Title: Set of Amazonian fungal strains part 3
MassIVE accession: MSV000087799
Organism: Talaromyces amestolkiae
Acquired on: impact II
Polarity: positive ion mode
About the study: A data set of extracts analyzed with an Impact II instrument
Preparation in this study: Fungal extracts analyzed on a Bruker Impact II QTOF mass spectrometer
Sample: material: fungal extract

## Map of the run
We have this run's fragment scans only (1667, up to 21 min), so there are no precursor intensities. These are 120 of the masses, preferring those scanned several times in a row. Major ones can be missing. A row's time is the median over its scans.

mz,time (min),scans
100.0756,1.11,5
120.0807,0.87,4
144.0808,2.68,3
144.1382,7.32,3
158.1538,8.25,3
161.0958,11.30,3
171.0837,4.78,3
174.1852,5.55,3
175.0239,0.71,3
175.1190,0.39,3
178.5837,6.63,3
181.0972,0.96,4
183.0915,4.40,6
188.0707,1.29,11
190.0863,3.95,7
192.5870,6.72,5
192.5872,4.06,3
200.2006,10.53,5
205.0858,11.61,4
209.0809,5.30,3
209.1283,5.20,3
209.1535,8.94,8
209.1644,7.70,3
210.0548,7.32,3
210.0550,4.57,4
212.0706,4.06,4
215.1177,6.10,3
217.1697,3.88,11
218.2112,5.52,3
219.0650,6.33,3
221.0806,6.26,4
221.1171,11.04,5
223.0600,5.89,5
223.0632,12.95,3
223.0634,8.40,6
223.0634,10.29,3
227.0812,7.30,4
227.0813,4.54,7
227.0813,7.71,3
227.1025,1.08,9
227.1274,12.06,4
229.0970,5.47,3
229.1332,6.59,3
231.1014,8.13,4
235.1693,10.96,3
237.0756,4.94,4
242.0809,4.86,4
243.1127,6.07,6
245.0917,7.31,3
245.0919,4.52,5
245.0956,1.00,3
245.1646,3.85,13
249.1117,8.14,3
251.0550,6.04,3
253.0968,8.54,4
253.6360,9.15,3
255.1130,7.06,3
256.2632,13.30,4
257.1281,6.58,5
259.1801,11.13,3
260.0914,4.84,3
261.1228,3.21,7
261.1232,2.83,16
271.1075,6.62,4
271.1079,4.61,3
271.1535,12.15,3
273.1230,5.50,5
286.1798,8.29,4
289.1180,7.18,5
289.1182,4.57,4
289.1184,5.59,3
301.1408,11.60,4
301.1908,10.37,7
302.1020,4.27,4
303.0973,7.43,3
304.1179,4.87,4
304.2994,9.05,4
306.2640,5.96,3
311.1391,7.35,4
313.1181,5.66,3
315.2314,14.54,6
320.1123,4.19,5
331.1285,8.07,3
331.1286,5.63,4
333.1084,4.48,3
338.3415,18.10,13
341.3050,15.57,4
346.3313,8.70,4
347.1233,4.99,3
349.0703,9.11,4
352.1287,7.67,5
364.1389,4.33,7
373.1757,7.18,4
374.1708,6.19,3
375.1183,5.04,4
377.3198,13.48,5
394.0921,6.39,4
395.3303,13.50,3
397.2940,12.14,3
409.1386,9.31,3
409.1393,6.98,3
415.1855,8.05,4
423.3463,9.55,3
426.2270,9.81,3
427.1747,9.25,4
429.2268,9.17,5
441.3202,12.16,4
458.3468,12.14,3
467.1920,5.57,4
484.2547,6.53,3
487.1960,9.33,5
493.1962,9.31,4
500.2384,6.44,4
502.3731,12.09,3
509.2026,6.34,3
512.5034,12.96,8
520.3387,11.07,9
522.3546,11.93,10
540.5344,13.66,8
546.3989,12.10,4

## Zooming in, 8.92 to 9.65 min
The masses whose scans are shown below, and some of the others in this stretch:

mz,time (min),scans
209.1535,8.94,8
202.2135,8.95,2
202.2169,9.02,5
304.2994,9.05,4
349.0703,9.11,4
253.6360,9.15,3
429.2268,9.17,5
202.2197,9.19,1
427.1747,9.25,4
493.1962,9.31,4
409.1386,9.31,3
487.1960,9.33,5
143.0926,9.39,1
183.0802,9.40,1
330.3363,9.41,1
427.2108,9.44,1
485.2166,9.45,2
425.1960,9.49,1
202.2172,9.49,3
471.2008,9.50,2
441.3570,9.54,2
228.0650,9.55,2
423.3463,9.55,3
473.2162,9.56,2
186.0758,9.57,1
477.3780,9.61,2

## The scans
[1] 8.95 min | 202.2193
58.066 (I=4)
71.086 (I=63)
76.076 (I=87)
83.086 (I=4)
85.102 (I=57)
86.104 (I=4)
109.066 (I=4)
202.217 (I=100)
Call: Unassigned.

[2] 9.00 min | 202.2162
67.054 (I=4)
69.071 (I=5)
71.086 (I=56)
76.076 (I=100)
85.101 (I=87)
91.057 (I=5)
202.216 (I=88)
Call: C12H28NO+; most likely C12H27NO as [M+H]+. No structure assigned.
Annotated peaks: 202.216 = C12H28NO+ (precursor); 85.101 = C6H13+; 76.076 = C3H10NO+; 71.086 = C5H11+; 69.071 = C5H9+; 67.054 = C5H7+

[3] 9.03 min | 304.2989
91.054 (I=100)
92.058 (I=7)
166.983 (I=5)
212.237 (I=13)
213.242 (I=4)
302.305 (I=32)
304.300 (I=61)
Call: [M]+ of C21H38N; probably Benzododecinium, CCCCCCCCCCCC[N+](C)(C)Cc1ccccc1 or a near isomer. This scan alone may not settle the call.
Annotated peaks: 304.300 = C21H38N+ (precursor); 212.237 = C14H30N+ (C7H8 lost); 91.054 = C7H7+

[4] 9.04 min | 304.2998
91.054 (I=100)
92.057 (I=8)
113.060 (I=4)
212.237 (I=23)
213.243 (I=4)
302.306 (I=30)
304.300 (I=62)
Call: [M]+ of C21H38N; probably Benzododecinium, CCCCCCCCCCCC[N+](C)(C)Cc1ccccc1 or a near isomer. This scan alone may not settle the call.
Annotated peaks: 304.300 = C21H38N+ (precursor); 212.237 = C14H30N+ (C7H8 lost); 91.054 = C7H7+

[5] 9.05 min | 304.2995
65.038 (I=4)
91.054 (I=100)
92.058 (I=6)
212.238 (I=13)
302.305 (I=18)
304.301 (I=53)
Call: [M]+ of C21H38N: Benzododecinium, CCCCCCCCCCCC[N+](C)(C)Cc1ccccc1, or an isomer much like it. This scan alone may not settle the call.
Annotated peaks: 304.301 = C21H38N+ (precursor); 212.238 = C14H30N+ (C7H8 lost); 91.054 = C7H7+; 65.038 = C5H5+

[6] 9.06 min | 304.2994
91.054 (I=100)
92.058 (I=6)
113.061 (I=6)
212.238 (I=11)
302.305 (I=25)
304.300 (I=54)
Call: [M]+ of C21H38N: Benzododecinium, CCCCCCCCCCCC[N+](C)(C)Cc1ccccc1, or an isomer much like it. This scan alone may not settle the call.
Annotated peaks: 304.300 = C21H38N+ (precursor); 212.238 = C14H30N+ (C7H8 lost); 91.054 = C7H7+

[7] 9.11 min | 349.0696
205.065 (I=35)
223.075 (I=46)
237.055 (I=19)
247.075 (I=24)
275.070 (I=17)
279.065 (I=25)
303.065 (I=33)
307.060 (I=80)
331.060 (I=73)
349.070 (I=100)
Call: C20H13O6+; most likely C20H12O6 as [M+H]+. No structure assigned.
Annotated peaks: 349.070 = C20H13O6+ (precursor); 331.060 = C20H11O5+ (H2O lost); 307.060 = C18H11O5+ (C2H2O lost); 303.065 = C19H11O4+ (CH2O2 lost); 279.065 = C17H11O4+ (C3H2O2 lost); 275.070 = C18H11O3+ (C2H2O3 lost); 247.075 = C17H11O2+; 237.055 = C15H9O3+; 205.065 = C15H9O+

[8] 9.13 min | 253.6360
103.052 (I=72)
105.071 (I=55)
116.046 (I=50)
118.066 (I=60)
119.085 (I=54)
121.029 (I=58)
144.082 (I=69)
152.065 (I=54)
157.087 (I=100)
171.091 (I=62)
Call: Unassigned.

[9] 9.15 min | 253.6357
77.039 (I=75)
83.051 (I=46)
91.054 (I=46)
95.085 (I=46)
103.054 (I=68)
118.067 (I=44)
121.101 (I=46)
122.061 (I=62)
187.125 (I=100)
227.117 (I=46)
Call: No confident match or formula.

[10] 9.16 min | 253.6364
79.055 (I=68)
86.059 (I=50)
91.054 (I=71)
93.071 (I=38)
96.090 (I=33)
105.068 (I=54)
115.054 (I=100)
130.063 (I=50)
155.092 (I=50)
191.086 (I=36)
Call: No confident match or formula.

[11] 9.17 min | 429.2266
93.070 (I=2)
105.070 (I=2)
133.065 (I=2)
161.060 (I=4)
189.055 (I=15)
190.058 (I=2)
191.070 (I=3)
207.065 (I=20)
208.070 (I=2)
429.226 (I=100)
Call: Composition C25H33O6+; not identified further.
Annotated peaks: 429.226 = C25H33O6+ (precursor); 207.065 = C11H11O4+; 191.070 = C11H11O3+; 189.055 = C11H9O3+; 161.060 = C10H9O2+; 133.065 = C9H9O+; 105.070 = C8H9+; 93.070 = C7H9+

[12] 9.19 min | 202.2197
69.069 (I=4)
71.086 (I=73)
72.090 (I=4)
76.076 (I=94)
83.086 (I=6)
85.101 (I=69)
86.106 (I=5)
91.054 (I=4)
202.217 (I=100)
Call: No confident match or formula.

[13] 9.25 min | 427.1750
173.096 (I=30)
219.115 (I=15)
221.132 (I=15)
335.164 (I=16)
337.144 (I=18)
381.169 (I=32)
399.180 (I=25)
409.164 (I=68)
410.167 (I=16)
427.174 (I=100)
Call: Composition C24H27O7+; not identified further.
Annotated peaks: 427.174 = C24H27O7+ (precursor); 409.164 = C24H25O6+ (H2O lost); 399.180 = C23H27O6+ (CO lost); 381.169 = C23H25O5+ (CH2O2 lost); 337.144 = C21H21O4+ (C3H6O3 lost); 335.164 = C22H23O3+ (C2H4O4 lost); 221.132 = C17H17+; 173.096 = C12H13O+

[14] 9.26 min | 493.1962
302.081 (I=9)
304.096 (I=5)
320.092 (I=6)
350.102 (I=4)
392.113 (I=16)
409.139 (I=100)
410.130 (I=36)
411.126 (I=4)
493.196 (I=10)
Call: Tentative composition C27H29N2O7+.
Annotated peaks: 493.196 = C27H29N2O7+ (precursor); 409.139 = C22H21N2O6+ (C5H8O lost); 392.113 = C22H18NO6+; 350.102 = C20H16NO5+; 320.092 = C19H14NO4+; 304.096 = C19H14NO3+; 302.081 = C19H12NO3+

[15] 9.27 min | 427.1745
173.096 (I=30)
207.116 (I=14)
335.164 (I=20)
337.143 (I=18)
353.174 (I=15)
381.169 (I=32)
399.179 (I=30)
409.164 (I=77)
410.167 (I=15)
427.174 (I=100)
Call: Composition C24H27O7+; not identified further.
Annotated peaks: 427.174 = C24H27O7+ (precursor); 409.164 = C24H25O6+ (H2O lost); 399.179 = C23H27O6+ (CO lost); 381.169 = C23H25O5+ (CH2O2 lost); 353.174 = C22H25O4+ (C2H2O3 lost); 337.143 = C21H21O4+ (C3H6O3 lost); 335.164 = C22H23O3+ (C2H4O4 lost); 207.116 = C16H15+; 173.096 = C12H13O+

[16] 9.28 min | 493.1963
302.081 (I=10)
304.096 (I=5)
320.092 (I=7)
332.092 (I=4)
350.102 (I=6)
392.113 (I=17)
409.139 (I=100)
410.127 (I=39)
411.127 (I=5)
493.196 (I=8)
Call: Tentative composition C27H29N2O7+.
Annotated peaks: 493.196 = C27H29N2O7+ (precursor); 410.127 = C25H18N2O4+•; 409.139 = C22H21N2O6+ (C5H8O lost); 392.113 = C22H18NO6+; 350.102 = C20H16NO5+; 332.092 = C20H14NO4+; 320.092 = C19H14NO4+; 304.096 = C19H14NO3+; 302.081 = C19H12NO3+

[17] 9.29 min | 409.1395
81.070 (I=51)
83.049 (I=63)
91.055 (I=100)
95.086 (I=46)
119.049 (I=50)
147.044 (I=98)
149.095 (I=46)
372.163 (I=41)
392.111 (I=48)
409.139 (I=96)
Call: Tentative composition C22H21N2O6+. This scan alone may not settle the call.
Annotated peaks: 409.139 = C22H21N2O6+ (precursor); 147.044 = C9H7O2+; 119.049 = C8H7O+; 95.086 = C7H11+; 91.055 = C7H7+; 83.049 = C5H7O+; 81.070 = C6H9+

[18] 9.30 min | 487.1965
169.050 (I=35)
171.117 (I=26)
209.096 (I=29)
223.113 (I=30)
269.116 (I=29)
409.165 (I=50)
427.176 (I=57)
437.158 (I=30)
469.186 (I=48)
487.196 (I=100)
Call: C26H31O9+; most likely C26H30O9 as [M+H]+. No structure assigned.
Annotated peaks: 487.196 = C26H31O9+ (precursor); 469.186 = C26H29O8+ (H2O lost); 437.158 = C25H25O7+; 427.176 = C24H27O7+ (C2H4O2 lost); 409.165 = C24H25O6+ (C2H6O3 lost); 223.113 = C16H15O+; 209.096 = C15H13O+; 171.117 = C13H15+; 169.050 = C8H9O4+
Ranked candidates for C26H30O9 [M+H]+: 0.21 berkeleyacetal B, COC(=O)C12C(=O)C(C)OC3OC(=O)C(C)(CC4C5(CO5)C5=CC(=O)OC(C)(C)C5=CCC41C)C32; 0.04 4,25-Dehydro-22-deoxyminiolutelide B, C=C1C2=CC(=O)OC(C)(C)C2=CC2OC3(O)C(C)OC4OC(=O)C5(C)CC1C2(C)C3(C(=O)OC)C45; 0.04 Asperterpene D, C=C1C2OC23C2(C)CCC(=O)C(C)(C)C2=C(O)C(=O)C3(C)C2C(=O)OC(C)(C(=O)OC)C(=O)C12C; 0.71 something else

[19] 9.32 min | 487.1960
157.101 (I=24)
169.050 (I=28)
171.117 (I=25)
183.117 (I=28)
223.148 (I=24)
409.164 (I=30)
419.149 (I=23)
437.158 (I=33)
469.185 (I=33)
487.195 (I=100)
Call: Composition C26H31O9+; not identified further.
Annotated peaks: 487.195 = C26H31O9+ (precursor); 469.185 = C26H29O8+ (H2O lost); 437.158 = C25H25O7+; 419.149 = C25H23O6+; 409.164 = C24H25O6+ (C2H6O3 lost); 223.148 = C17H19+; 183.117 = C14H15+; 171.117 = C13H15+; 169.050 = C8H9O4+; 157.101 = C12H13+

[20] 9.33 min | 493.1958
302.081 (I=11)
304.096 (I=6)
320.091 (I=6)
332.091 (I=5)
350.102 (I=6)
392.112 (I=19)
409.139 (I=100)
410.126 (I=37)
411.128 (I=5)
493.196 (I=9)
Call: Tentative composition C27H29N2O7+.
Annotated peaks: 493.196 = C27H29N2O7+ (precursor); 410.126 = C25H18N2O4+•; 409.139 = C22H21N2O6+ (C5H8O lost); 392.112 = C22H18NO6+; 350.102 = C20H16NO5+; 332.091 = C20H14NO4+; 320.091 = C19H14NO4+; 304.096 = C19H14NO3+; 302.081 = C19H12NO3+

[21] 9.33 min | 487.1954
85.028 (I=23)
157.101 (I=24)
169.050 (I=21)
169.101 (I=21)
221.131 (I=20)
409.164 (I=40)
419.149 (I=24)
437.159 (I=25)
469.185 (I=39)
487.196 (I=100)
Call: Composition C26H31O9+; not identified further.
Annotated peaks: 487.196 = C26H31O9+ (precursor); 469.185 = C26H29O8+ (H2O lost); 437.159 = C25H25O7+; 419.149 = C25H23O6+; 409.164 = C24H25O6+ (C2H6O3 lost); 169.101 = C13H13+; 169.050 = C8H9O4+; 157.101 = C12H13+; 85.028 = C4H5O2+

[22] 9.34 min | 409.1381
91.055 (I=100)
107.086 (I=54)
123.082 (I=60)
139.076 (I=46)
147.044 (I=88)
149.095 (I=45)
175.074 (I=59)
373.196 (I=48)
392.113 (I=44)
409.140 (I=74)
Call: Tentative composition C22H21N2O6+. This scan alone may not settle the call.
Annotated peaks: 409.140 = C22H21N2O6+ (precursor); 392.113 = C22H18NO6+ (NH3 lost); 149.095 = C10H13O+; 147.044 = C9H7O2+; 139.076 = C8H11O2+; 107.086 = C8H11+; 91.055 = C7H7+

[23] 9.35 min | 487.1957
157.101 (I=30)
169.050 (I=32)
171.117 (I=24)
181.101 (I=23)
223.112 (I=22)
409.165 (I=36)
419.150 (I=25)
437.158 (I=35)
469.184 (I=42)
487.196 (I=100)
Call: Composition C26H31O9+; not identified further.
Annotated peaks: 487.196 = C26H31O9+ (precursor); 469.184 = C26H29O8+ (H2O lost); 437.158 = C25H25O7+; 419.150 = C25H23O6+; 409.165 = C24H25O6+ (C2H6O3 lost); 223.112 = C16H15O+; 181.101 = C14H13+; 171.117 = C13H15+; 169.050 = C8H9O4+; 157.101 = C12H13+

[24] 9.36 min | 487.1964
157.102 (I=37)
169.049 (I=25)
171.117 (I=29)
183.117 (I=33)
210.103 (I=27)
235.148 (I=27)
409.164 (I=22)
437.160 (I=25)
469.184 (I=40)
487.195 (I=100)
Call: Composition C26H31O9+; not identified further.
Annotated peaks: 487.195 = C26H31O9+ (precursor); 469.184 = C26H29O8+ (H2O lost); 437.160 = C25H25O7+; 409.164 = C24H25O6+ (C2H6O3 lost); 235.148 = C18H19+; 210.103 = C15H14O+•; 183.117 = C14H15+; 171.117 = C13H15+; 169.049 = C8H9O4+; 157.102 = C12H13+

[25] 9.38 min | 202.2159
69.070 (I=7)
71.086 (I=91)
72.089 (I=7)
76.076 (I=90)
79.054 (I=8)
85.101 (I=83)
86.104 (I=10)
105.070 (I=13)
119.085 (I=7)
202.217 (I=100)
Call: C12H28NO+; most likely C12H27NO as [M+H]+. No structure assigned.
Annotated peaks: 202.217 = C12H28NO+ (precursor); 85.101 = C6H13+; 76.076 = C3H10NO+; 71.086 = C5H11+; 69.070 = C5H9+

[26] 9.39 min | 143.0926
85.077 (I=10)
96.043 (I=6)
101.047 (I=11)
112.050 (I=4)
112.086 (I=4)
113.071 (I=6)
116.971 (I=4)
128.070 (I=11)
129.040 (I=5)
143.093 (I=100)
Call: Mass differences fit CH5N to 112.050. Low-mass fragments fit 113.071 C5H9N2O+, 112.086 C5H10N3+, 112.050 C4H6N3O+, 85.077 C4H9N2+.

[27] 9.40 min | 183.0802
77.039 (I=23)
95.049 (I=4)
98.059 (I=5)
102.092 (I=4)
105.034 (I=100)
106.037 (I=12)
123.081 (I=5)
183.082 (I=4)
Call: Likely Benzophenone, O=C(c1ccccc1)c1ccccc1 (C13H10O, [M+H]+).
Annotated peaks: 183.082 = C13H11O+ (precursor); 105.034 = C7H5O+ benzoyl; 95.049 = C6H7O+ (C7H4 lost); 77.039 = C6H5+ phenyl
Ranked candidates for C13H10O [M+H]+: 0.83 Benzophenone, O=C(c1ccccc1)c1ccccc1; 0.17 something else

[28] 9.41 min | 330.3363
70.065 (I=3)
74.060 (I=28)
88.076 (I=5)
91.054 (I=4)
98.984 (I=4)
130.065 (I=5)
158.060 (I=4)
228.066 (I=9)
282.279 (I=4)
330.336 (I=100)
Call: Composition C20H44NO2+; not identified further.
Annotated peaks: 330.336 = C20H44NO2+ (precursor); 282.279 = C18H36NO+; 88.076 = C4H10NO+; 74.060 = C3H8NO+; 70.065 = C4H8N+
Ranked candidates: 0.11 eicosanoate, CCCCCCCCCCCCCCCCCCCC(=O)O as [M+NH4]+; 0.05 18-(2-hydroxyethylamino)octadecan-7-ol, CCCCCCC(O)CCCCCCCCCCCNCCO as [M+H]+; 0.05 18-(2-hydroxyethylamino)octadecan-1-ol, OCCCCCCCCCCCCCCCCCCNCCO as [M+H]+; 0.79 something else

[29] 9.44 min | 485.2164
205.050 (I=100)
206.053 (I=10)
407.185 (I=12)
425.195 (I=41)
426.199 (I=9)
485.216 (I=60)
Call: C27H33O8+; most likely C27H32O8 as [M+H]+. No structure assigned.
Annotated peaks: 485.216 = C27H33O8+ (precursor); 425.195 = C25H29O6+ (C2H4O2 lost); 407.185 = C25H27O5+ (C2H6O3 lost); 205.050 = C11H9O4+
Ranked candidates: 0.21 Chrodrimanin B, CC(=O)OC1c2c3c(cc(O)c2C(=O)OC1C)OC1(C)C(O)CC2C(C)(C)C(=O)C=CC2(C)C1C3 as [M+H]+; 0.04 CC(=O)OC1c2c3c(cc(O)c2C(=O)OC1C)OC1(C)CCC2(O)C(C)(C)C4(O)CCC2(C)C1(C3)O4 as [M+H-H2O]+; 0.75 something else

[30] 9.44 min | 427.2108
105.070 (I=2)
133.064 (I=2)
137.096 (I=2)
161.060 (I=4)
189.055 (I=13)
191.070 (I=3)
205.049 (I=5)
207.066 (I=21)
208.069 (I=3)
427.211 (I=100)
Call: C25H31O6+; most likely C25H30O6 as [M+H]+. No structure assigned.
Annotated peaks: 427.211 = C25H31O6+ (precursor); 207.066 = C11H11O4+; 205.049 = C11H9O4+; 191.070 = C11H11O3+; 189.055 = C11H9O3+; 161.060 = C10H9O2+; 137.096 = C9H13O+; 133.064 = C9H9O+; 105.070 = C8H9+

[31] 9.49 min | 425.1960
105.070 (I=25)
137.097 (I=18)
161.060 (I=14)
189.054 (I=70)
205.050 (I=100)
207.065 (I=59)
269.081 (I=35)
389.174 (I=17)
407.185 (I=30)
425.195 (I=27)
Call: Tentative composition C25H29O6+.
Annotated peaks: 425.195 = C25H29O6+ (precursor); 407.185 = C25H27O5+ (H2O lost); 389.174 = C25H25O4+ (2 H2O lost); 269.081 = C16H13O4+; 207.065 = C11H11O4+; 205.050 = C11H9O4+; 189.054 = C11H9O3+; 161.060 = C10H9O2+; 137.097 = C9H13O+; 105.070 = C8H9+

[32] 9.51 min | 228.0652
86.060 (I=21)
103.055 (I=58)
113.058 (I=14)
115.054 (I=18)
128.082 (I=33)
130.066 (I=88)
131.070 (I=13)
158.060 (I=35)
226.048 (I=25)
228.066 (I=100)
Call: Composition C13H10NO3+; not identified further.
Annotated peaks: 228.066 = C13H10NO3+ (precursor); 158.060 = C10H8NO+ (C3H2O2 lost); 130.066 = C9H8N+ (C4H2O3 lost); 115.054 = C9H7+; 103.055 = C8H7+

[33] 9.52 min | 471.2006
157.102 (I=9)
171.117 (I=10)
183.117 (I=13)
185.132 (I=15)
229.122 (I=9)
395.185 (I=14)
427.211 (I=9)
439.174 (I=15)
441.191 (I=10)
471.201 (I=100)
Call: Composition C26H31O8+; not identified further.
Annotated peaks: 471.201 = C26H31O8+ (precursor); 441.191 = C25H29O7+ (CH2O lost); 439.174 = C25H27O7+ (CH4O lost); 427.211 = C25H31O6+ (CO2 lost); 395.185 = C24H27O5+ (C2H4O3 lost); 229.122 = C15H17O2+; 185.132 = C14H17+; 183.117 = C14H15+; 171.117 = C13H15+; 157.102 = C12H13+

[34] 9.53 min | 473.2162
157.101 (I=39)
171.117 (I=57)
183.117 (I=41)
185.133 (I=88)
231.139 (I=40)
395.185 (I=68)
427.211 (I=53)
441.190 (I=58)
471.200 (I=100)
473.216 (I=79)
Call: Composition C26H33O8+; not identified further.
Annotated peaks: 473.216 = C26H33O8+ (precursor); 441.190 = C25H29O7+ (CH4O lost); 427.211 = C25H31O6+ (CH2O2 lost); 395.185 = C24H27O5+ (C2H6O3 lost); 231.139 = C15H19O2+; 185.133 = C14H17+; 183.117 = C14H15+; 171.117 = C13H15+; 157.101 = C12H13+

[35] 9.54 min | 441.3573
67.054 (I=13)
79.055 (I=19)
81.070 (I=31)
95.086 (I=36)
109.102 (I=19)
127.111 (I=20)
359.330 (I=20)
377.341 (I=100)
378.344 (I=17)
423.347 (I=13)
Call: C26H49O5+; most likely C26H48O5 as [M+H]+. No structure assigned. Likely class: Fatty Acyls.
Annotated peaks: 423.347 = C26H47O4+ (H2O lost); 377.341 = C25H45O2+ (CH2O2 + H2O lost); 359.330 = C25H43O+; 127.111 = C8H15O+; 109.102 = C8H13+; 95.086 = C7H11+; 81.070 = C6H9+; 79.055 = C6H7+; 67.054 = C5H7+

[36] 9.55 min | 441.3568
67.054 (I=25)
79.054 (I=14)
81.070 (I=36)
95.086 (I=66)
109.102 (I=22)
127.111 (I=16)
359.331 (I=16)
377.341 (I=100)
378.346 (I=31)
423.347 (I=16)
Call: C26H49O5+; most likely C26H48O5 as [M+H]+. No structure assigned. Likely class: Fatty Acyls.
Annotated peaks: 423.347 = C26H47O4+ (H2O lost); 377.341 = C25H45O2+ (CH2O2 + H2O lost); 359.331 = C25H43O+; 127.111 = C8H15O+; 109.102 = C8H13+; 95.086 = C7H11+; 81.070 = C6H9+; 79.054 = C6H7+; 67.054 = C5H7+

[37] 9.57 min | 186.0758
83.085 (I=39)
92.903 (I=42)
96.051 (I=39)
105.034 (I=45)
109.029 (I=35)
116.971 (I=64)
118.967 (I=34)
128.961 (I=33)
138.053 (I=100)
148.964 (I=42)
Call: Tentative composition C8H12NO4+. Some main peaks are unassigned, so the spectrum may be mixed.

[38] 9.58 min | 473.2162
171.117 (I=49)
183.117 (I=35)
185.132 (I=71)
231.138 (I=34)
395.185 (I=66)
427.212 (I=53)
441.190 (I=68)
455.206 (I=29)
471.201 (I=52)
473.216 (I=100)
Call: Composition C26H33O8+; not identified further.
Annotated peaks: 473.216 = C26H33O8+ (precursor); 455.206 = C26H31O7+ (H2O lost); 441.190 = C25H29O7+ (CH4O lost); 427.212 = C25H31O6+ (CH2O2 lost); 395.185 = C24H27O5+ (C2H6O3 lost); 231.138 = C15H19O2+; 185.132 = C14H17+; 183.117 = C14H15+; 171.117 = C13H15+

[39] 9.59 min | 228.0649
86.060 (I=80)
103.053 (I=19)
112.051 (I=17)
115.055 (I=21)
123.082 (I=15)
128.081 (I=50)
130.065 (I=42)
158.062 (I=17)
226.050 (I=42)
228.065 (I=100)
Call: Tentative composition C13H10NO3+.

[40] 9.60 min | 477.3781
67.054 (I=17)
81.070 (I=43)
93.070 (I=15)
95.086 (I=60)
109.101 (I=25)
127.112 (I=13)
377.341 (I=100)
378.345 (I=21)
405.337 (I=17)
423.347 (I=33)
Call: C26H53O7+; most likely C26H52O7 as [M+H]+. No structure assigned.
Annotated peaks: 423.347 = C26H47O4+ (3 H2O lost); 405.337 = C26H45O3+; 377.341 = C25H45O2+; 127.112 = C8H15O+; 109.101 = C8H13+; 95.086 = C7H11+; 93.070 = C7H9+; 81.070 = C6H9+; 67.054 = C5H7+

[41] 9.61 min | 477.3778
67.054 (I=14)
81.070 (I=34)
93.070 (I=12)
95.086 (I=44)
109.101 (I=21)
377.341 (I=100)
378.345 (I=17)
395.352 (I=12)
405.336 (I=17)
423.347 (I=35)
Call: C26H53O7+; most likely C26H52O7 as [M+H]+. No structure assigned.
Annotated peaks: 423.347 = C26H47O4+ (3 H2O lost); 405.336 = C26H45O3+; 395.352 = C25H47O3+; 377.341 = C25H45O2+; 109.101 = C8H13+; 95.086 = C7H11+; 93.070 = C7H9+; 81.070 = C6H9+; 67.054 = C5H7+

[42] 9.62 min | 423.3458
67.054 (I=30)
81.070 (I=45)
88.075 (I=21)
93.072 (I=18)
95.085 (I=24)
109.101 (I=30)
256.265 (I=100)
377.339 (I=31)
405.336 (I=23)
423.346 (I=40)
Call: Comes out with scan 35, and the two masses fit one molecule, C26H48O5, as [M+H]+ there and [M+H-H2O]+ here. That would make the ion C26H47O4+.

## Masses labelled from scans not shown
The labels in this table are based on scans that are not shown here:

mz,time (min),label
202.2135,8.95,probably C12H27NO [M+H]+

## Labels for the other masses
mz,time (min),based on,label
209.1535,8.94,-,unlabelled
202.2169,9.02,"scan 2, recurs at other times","probably C12H27NO [M+H]+ (perhaps background, or a peak's tail)"
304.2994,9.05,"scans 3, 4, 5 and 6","likely Benzododecinium or an isomer, C21H38N [M]+, usually a lab contaminant"
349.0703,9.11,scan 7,probably C20H12O6 [M+H]+
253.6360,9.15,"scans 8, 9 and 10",unlabelled
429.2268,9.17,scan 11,C25H33O6+
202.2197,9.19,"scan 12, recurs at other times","unlabelled (perhaps background, or a peak's tail)"
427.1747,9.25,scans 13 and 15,C24H27O7+
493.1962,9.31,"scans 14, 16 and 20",tentatively C27H29N2O7+
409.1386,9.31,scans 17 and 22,tentatively C22H21N2O6+
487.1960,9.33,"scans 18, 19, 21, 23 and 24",probably C26H30O9 [M+H]+
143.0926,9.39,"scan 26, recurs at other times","unlabelled (perhaps background, or a peak's tail)"
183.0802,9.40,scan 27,"likely Benzophenone, C13H10O [M+H]+, usually a lab contaminant"
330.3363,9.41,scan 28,C20H44NO2+
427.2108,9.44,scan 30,probably C25H30O6 [M+H]+
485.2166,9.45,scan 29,probably C27H32O8 [M+H]+
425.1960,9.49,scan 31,tentatively C25H29O6+
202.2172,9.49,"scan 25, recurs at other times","probably C12H27NO [M+H]+ (perhaps background, or a peak's tail)"
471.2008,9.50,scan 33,C26H31O8+
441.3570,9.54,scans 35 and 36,probably C26H48O5 [M+H]+
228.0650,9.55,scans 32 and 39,C13H10NO3+
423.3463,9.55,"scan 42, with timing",probably [M+H-H2O]+ of the molecule that gives 441.3570 (C26H48O5)
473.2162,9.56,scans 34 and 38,C26H33O8+
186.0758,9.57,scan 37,tentatively C8H12NO4+ (the spectrum may be mixed)
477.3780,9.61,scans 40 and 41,probably C26H52O7 [M+H]+

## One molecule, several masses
- At 9.54 min, 2 masses probably come from one molecule, C26H48O5: 441.3570 [M+H]+ and 423.3463 [M+H-H2O]+.